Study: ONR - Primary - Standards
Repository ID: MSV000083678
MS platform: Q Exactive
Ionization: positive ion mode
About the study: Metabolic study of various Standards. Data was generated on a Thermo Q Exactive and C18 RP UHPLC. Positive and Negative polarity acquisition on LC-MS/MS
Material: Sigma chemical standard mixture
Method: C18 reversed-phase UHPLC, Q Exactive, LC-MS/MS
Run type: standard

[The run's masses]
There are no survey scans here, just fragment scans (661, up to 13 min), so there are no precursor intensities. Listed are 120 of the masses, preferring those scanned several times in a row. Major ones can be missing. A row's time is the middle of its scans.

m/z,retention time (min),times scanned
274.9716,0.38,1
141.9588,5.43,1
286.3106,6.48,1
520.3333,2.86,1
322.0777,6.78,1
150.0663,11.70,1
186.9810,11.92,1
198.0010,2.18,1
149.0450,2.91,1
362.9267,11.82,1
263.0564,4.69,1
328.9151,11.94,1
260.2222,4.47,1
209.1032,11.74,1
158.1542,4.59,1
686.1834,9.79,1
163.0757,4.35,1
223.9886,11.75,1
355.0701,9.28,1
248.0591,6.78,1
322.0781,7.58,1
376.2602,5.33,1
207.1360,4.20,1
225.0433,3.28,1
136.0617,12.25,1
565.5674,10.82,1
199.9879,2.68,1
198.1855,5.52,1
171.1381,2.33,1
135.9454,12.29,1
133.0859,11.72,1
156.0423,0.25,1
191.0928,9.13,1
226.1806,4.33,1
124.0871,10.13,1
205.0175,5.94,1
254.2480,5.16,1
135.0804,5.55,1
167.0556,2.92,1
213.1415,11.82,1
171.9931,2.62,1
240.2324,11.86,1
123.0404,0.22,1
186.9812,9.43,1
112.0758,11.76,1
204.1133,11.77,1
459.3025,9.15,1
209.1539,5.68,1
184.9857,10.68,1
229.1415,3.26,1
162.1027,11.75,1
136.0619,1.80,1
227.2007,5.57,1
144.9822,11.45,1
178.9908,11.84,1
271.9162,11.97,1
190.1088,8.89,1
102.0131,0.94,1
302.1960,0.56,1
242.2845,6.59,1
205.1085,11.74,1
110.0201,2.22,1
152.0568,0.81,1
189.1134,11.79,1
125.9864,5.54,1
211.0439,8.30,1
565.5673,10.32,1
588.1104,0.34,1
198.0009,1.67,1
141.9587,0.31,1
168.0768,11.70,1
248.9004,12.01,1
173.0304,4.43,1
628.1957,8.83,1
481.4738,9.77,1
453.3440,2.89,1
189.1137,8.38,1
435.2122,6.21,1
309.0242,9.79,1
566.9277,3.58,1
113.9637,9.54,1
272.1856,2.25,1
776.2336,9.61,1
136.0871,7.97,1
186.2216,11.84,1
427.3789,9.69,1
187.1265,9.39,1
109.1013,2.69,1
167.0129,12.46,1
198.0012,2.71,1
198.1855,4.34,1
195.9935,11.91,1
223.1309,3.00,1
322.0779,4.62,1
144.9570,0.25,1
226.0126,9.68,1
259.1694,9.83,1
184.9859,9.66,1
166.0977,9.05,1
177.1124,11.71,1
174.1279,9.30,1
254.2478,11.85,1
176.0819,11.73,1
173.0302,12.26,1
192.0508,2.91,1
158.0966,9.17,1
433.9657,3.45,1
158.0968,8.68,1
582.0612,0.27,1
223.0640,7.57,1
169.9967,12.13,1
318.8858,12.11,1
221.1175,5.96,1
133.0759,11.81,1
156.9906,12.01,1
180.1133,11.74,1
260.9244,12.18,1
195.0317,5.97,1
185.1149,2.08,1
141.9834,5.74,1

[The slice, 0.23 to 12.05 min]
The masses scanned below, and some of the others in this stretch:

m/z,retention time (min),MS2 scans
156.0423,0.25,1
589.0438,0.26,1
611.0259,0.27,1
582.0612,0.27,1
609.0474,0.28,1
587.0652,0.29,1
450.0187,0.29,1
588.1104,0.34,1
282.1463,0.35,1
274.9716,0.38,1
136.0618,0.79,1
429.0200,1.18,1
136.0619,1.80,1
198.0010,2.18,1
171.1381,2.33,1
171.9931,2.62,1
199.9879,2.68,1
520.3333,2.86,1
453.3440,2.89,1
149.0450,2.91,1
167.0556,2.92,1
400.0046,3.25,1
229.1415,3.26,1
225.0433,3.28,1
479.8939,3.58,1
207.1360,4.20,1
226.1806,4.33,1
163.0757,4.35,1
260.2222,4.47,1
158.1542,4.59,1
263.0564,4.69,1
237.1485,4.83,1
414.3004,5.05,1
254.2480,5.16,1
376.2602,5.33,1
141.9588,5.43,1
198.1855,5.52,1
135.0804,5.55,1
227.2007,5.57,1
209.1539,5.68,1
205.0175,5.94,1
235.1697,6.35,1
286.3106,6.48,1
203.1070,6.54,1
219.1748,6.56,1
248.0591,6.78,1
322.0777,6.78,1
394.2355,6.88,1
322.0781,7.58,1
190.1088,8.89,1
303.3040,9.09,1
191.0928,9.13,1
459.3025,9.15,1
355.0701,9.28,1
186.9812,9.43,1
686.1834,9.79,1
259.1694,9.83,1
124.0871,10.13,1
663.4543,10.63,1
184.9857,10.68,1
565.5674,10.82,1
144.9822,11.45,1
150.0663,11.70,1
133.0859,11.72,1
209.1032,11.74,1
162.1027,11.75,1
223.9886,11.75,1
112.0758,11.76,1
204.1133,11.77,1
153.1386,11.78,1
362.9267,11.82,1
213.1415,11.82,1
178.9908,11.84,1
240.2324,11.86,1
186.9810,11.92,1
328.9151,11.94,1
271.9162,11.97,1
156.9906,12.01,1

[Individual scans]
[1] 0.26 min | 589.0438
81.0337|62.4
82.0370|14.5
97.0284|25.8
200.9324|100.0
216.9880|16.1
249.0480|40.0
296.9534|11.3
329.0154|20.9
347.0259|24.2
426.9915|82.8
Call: Neutral losses: C6H10O5 to 426.9915. Fragment formulas: 216.9880 C5H7NaO6P+, 97.0284 C5H5O2+, 81.0337 C5H5O+. Tentatively Uridine diphosphate glucose, O=c1nc(O)ccn1C1OC(COP(=O)(O)OP(=O)(O)OC2OC(CO)C(O)C(O)C2O)C(O)C1O or a related isomer (C15H24N2O17P2, [M+Na]+). Class: Pyrimidine nucleotides.

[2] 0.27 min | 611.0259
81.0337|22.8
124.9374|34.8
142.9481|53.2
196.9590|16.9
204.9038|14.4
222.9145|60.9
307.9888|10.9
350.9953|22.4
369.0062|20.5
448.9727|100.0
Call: Appears at about the same time as scan 1, and the two masses fit one molecule, C15H24N2O17P2, as [M+Na]+ there and [M+2Na-H]+ here. Without that clue: Reads as inorganic or metal-containing ion.

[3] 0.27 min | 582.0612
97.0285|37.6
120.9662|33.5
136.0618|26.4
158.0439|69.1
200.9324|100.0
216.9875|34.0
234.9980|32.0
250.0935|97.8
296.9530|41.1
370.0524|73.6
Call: Assigned product ions: 158.0439 C5H5N5Na+, 97.0285 C5H5O2+. Ion formula C15H23N5NaO14P2+; adduct and structure open. Class: Purine nucleotides.

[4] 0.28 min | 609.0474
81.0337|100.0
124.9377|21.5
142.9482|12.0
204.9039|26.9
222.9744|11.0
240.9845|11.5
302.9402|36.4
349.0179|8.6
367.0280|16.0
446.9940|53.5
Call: Neutral losses: C6H10O5 to 446.9940. No formula scored well. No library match.

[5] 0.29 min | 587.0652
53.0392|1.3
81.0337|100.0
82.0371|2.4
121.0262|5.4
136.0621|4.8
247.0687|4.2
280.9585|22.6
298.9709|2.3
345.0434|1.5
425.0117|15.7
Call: Neutral losses: C6H10O5 to 425.0117. Peaks explained: 121.0262 C5H6NaO2+, 81.0337 C5H5O+. Likely dTDP-D-glucose, Cc1cn(C2CC(O)C(COP(=O)(O)OP(=O)(O)OC3OC(CO)C(O)C(O)C3O)O2)c(=O)[nH]c1=O or a close isomer (C16H26N2O16P2, [M+Na]+). Class: Pyrimidine nucleotides.

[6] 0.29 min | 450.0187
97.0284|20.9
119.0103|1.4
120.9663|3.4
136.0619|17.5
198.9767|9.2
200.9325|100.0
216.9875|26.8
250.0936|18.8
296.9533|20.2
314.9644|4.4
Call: Fragment formulas: 216.9875 C5H7NaO6P+, 198.9767 C5H5NaO5P+, 136.0619 C5H6N5+, 97.0284 C5H5O2+. Level 2: Adenosine 5'-diphosphate | C10H15N5O10P2 | [M+Na]+ | Nc1ncnc2c1ncn2C1OC(COP(=O)(O)OP(=O)(O)O)C(O)C1O. Belongs to Nucleosides, nucleotides, and analogues > Purine nucleotides.

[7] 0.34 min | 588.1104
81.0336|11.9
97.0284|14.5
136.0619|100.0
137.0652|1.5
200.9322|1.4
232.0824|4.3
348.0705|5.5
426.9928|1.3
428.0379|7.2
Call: Fragments: 136.0619 C5H6N5+, 97.0284 C5H5O2+. Tentatively CCOC1OC(COP(=O)(O)OP(=O)(O)OCC2OC(n3cnc4c(N)ncnc43)C(O)C2O)C(O)C1O or a related isomer (C17H27N5O14P2, [M+H]+). Class: Purine nucleotides.

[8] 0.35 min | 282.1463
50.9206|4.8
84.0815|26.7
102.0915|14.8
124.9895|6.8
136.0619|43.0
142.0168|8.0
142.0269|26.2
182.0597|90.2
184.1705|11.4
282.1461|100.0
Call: No formula scored well. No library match.

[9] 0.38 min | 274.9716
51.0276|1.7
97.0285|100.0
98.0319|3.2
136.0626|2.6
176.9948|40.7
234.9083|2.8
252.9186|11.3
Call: Neutral losses: H3PO4 to 176.9948. Assigned ions: 176.9948 C5H6O5P+, 97.0285 C5H5O2+. Tentative composition C5H9O9P2+.

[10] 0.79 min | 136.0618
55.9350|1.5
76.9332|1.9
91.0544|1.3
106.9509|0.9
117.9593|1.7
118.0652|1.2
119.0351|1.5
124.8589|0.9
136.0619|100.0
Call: Neutral losses: NH3 to 119.0351. Tentative composition C5H6N5+.

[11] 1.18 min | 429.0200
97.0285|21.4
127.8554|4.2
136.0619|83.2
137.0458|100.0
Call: Assigned product ions: 137.0458 C5H5N4O+, 97.0285 C5H5O2+. Tentatively Inosine 5'-diphosphate, O=c1[nH]cnc2c1ncn2C1OC(COP(=O)(O)OP(=O)(O)O)C(O)C1O or a related isomer (C10H14N4O11P2, [M+H]+). Class: Purine nucleotides.
Possible structures for C10H14N4O11P2 [M+H]+ (probability):
  Inosine 5'-diphosphate, O=c1[nH]cnc2c1ncn2C1OC(COP(=O)(O)OP(=O)(O)O)C(O)C1O, p=43%
  other, p=57%

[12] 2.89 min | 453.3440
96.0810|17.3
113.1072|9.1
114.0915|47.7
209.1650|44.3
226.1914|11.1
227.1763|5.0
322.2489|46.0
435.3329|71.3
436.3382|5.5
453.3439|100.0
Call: Assigned ions: 435.3329 C24H43N4O3+, 114.0915 C6H12NO+. Ion formula C24H45N4O4+; adduct and structure open. Class: Lactams.

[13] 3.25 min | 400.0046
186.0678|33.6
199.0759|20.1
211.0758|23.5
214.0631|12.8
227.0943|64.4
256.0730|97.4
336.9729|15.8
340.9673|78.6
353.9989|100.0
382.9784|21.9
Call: Neutral losses: NH3 to 382.9784, CH2O2 to 353.9989. No formula scored well. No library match.

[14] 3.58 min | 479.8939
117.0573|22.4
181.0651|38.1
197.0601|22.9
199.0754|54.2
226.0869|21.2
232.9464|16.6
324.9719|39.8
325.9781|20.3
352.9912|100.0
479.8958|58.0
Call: No formula scored well. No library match.

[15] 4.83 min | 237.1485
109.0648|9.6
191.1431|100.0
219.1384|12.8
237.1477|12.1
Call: Neutral losses: H2O to 219.1384, CH2O2 to 191.1431. Fragments: 219.1384 C14H19O2+, 191.1431 C13H19O+, 109.0648 C7H9O+. Ion C14H21O3+, likely [M+H]+ of C14H20O3; structure open.

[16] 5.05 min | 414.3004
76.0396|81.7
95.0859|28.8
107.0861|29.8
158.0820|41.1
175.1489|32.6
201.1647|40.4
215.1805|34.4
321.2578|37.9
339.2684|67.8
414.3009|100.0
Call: Neutral losses: C2H5NO2 (glycine) to 339.2684. [M+H-2H2O]+, C26H43NO5, CC(CCC(=O)NCC(=O)O)C1CCC2C3C(O)CC4CC(O)CCC4(C)C3CCC12C, Glycoursodeoxycholic acid [level 2]. Class: Lipids and lipid-like molecules > Steroids and steroid derivatives.

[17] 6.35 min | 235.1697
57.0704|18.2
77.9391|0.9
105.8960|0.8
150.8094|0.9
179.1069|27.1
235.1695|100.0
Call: Assigned product ions: 179.1069 C11H15O2+, 57.0704 C4H9+. Ion C15H23O2+, likely [M+H]+ of C15H22O2; structure open.
Possible structures for C15H22O2 [M+H]+ (probability):
  3,5-Ditert-butyl-4-hydroxybenzaldehyde, CC(C)(C)c1cc(C=O)cc(C(C)(C)C)c1O, p=43%
  3,5-Di-tert-butylsalicylaldehyde, CC(C)(C)c1cc(C=O)c(O)c(C(C)(C)C)c1, p=6%
  other, p=51%

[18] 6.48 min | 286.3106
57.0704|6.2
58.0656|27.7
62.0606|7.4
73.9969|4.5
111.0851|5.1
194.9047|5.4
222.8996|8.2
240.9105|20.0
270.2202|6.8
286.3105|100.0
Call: Tentative composition C18H40NO+.

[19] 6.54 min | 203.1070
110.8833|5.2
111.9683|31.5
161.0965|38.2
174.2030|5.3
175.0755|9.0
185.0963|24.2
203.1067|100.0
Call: Fragments: 185.0963 C13H13O+, 175.0755 C11H11O2+, 161.0965 C11H13O+. Ion formula C13H15O2+; adduct and structure open.

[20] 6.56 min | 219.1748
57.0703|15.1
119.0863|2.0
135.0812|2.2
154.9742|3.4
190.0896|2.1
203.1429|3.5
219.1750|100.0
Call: Fragments: 203.1429 C14H19O+, 135.0812 C9H11O+, 119.0863 C9H11+, 57.0703 C4H9+. Ion C15H23O+, likely [M+H]+ of C15H22O; structure open.
Possible structures for C15H22O [M+H]+ (probability):
  3,5-Di-tert-butylbenzaldehyde, CC(C)(C)c1cc(C=O)cc(C(C)(C)C)c1, p=13%
  other, p=87%

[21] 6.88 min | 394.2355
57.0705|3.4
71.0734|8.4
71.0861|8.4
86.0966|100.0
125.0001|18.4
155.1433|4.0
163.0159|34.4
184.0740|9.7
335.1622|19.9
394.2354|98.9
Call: Neutral losses: C3H9N to 335.1622. Assigned product ions: 335.1622 C15H28O6P+, 163.0159 C5H8O4P+, 86.0966 C5H12N+. Tentatively the lipid LPC 10:0 (C18H38NO7P, [M+H-H2O]+).

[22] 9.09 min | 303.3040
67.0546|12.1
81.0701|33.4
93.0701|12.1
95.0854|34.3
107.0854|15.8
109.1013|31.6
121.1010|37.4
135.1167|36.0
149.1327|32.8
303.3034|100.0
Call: Ion formula C22H39+; adduct and structure open.
Possible structures for C22H40O [M+H-H2O]+ (probability):
  2-ethyl-3-[(2Z,5Z)-octadeca-2,5-dienyl]oxirane, CCCCCCCCCCCCC=CCC=CCC1OC1CC, p=5%
  CCC=CCC=CCC=CC(O)CCCCCCCCCCC (in silico), p=3%
  2-dodecyl-3-[(2Z,5Z)-octa-2,5-dienyl]oxirane, CCC=CCC=CCC1OC1CCCCCCCCCCCC, p=3%
  other, p=89%

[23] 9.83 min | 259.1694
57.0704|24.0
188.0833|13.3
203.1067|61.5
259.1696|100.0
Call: Assigned ions: 203.1067 C13H15O2+, 57.0704 C4H9+. Ion formula C17H23O2+; adduct and structure open.

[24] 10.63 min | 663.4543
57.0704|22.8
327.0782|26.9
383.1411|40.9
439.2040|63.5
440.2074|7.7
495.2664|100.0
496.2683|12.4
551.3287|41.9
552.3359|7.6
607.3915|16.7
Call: Fragments: 551.3287 C34H48O4P+, 495.2664 C30H40O4P+, 439.2040 C26H32O4P+, 383.1411 C22H24O4P+. C42H63O4P, seen as [M+H]+. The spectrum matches Tris(2,4-di-tert-butylphenyl)phosphate, CC(C)(C)c1cc(C(C)(C)C)ccc1OP(=O)(Oc1ccc(C(C)(C)C)cc1C(C)(C)C)Oc1ccc(C(C)(C)C)cc1C(C)(C)C (MSI level 2). Compound class: Organic acids and derivatives > Organic phosphoric acids and derivatives.

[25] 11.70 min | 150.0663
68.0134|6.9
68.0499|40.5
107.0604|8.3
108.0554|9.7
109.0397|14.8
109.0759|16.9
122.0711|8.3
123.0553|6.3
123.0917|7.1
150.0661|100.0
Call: Peaks explained: 122.0711 C6H8N3+, 109.0397 C5H5N2O+, 108.0554 C5H6N3+, 68.0499 C4H6N+. Ion formula C7H8N3O+; adduct and structure open.

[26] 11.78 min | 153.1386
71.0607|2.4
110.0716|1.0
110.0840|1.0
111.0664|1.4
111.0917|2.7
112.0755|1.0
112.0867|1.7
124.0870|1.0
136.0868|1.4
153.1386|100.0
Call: Fragments: 111.0917 C6H11N2+, 71.0607 C3H7N2+. Ion formula C9H17N2+; adduct and structure open.

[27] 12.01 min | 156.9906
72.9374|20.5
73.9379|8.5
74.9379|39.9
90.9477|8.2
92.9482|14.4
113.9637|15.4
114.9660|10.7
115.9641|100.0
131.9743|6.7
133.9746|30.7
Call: Reads as inorganic or metal-containing ion.

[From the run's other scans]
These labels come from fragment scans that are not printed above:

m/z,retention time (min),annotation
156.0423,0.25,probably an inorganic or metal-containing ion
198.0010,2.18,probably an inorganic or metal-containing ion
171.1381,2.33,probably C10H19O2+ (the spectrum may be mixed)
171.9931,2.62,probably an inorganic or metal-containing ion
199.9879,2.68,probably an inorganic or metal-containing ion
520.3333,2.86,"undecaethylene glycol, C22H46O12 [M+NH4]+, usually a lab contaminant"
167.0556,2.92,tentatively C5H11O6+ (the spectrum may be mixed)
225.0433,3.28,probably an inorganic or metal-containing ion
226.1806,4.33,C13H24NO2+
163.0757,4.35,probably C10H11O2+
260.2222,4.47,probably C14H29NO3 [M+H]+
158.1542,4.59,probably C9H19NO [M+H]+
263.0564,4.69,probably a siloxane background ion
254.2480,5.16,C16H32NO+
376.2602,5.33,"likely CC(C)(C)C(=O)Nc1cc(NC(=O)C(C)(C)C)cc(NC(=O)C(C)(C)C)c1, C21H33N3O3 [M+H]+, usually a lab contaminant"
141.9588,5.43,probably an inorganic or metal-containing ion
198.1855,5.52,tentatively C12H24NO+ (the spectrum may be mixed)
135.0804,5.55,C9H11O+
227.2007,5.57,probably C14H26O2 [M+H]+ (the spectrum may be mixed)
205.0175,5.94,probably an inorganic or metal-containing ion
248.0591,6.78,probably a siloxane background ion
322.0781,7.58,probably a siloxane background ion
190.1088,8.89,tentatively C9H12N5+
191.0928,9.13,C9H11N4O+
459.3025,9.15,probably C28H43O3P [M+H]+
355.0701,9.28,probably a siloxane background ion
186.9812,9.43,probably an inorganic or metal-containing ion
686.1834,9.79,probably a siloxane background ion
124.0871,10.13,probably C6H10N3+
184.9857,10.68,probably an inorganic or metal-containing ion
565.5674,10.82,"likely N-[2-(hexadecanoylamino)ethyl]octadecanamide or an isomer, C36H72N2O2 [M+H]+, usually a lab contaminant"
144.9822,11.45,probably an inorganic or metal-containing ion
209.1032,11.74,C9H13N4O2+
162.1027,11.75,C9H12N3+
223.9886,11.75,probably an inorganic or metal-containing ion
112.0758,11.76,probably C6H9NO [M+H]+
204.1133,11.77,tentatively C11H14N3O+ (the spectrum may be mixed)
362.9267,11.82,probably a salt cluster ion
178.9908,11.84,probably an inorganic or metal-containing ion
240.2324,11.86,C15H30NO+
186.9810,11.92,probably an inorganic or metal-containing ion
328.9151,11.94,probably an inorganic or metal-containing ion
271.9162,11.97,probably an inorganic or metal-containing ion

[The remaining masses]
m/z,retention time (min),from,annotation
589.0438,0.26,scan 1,"tentatively Uridine diphosphate glucose or an isomer, C15H24N2O17P2 [M+Na]+"
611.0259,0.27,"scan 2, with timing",probably [M+2Na-H]+ of the molecule that gives 589.0438 (tentatively Uridine diphosphate glucose or an isomer)
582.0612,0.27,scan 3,C15H23N5NaO14P2+
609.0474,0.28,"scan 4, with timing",probably [M+2Na-H]+ of the molecule that gives 587.0652 (likely dTDP-D-glucose or an isomer)
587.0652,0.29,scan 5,"likely dTDP-D-glucose or an isomer, C16H26N2O16P2 [M+Na]+"
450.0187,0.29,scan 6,"putatively Adenosine 5'-diphosphate, C10H15N5O10P2 [M+Na]+"
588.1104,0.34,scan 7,"tentatively CCOC1OC(COP(=O)(O)OP(=O)(O)OCC2OC(n3cnc4c(N)ncnc43)C(O)C2O)C(O)C1O or an isomer, C17H27N5O14P2 [M+H]+"
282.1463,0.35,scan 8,unknown
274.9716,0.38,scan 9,tentatively C5H9O9P2+
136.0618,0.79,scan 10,tentatively C5H6N5+
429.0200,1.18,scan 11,"tentatively Inosine 5'-diphosphate or an isomer, C10H14N4O11P2 [M+H]+"
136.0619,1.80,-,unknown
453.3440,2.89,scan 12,C24H45N4O4+
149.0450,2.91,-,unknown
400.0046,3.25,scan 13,unknown
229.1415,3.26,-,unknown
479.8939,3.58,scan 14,unknown
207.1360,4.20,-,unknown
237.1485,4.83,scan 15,probably C14H20O3 [M+H]+
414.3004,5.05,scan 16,"putatively Glycoursodeoxycholic acid, C26H43NO5 [M+H-2H2O]+"
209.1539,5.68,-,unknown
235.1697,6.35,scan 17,probably C15H22O2 [M+H]+
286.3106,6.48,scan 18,tentatively C18H40NO+
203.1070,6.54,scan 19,C13H15O2+
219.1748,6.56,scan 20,probably C15H22O [M+H]+
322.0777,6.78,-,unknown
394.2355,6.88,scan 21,"tentatively LPC 10:0, C18H38NO7P [M+H-H2O]+"
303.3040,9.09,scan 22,C22H39+
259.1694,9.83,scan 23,C17H23O2+
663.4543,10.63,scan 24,"putatively Tris(2,4-di-tert-butylphenyl)phosphate, C42H63O4P [M+H]+, usually a lab contaminant"
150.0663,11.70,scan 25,C7H8N3O+
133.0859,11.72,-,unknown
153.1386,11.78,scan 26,C9H17N2+
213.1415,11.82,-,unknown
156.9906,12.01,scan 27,probably an inorganic or metal-containing ion

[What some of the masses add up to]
- At 0.26 min, 2 masses probably come from one molecule, tentatively Uridine diphosphate glucose or an isomer (C15H24N2O17P2): 589.0438 [M+Na]+ and 611.0259 [M+2Na-H]+.
- At 0.29 min, 2 masses probably come from one molecule, likely dTDP-D-glucose or an isomer (C16H26N2O16P2): 587.0652 [M+Na]+ and 609.0474 [M+2Na-H]+.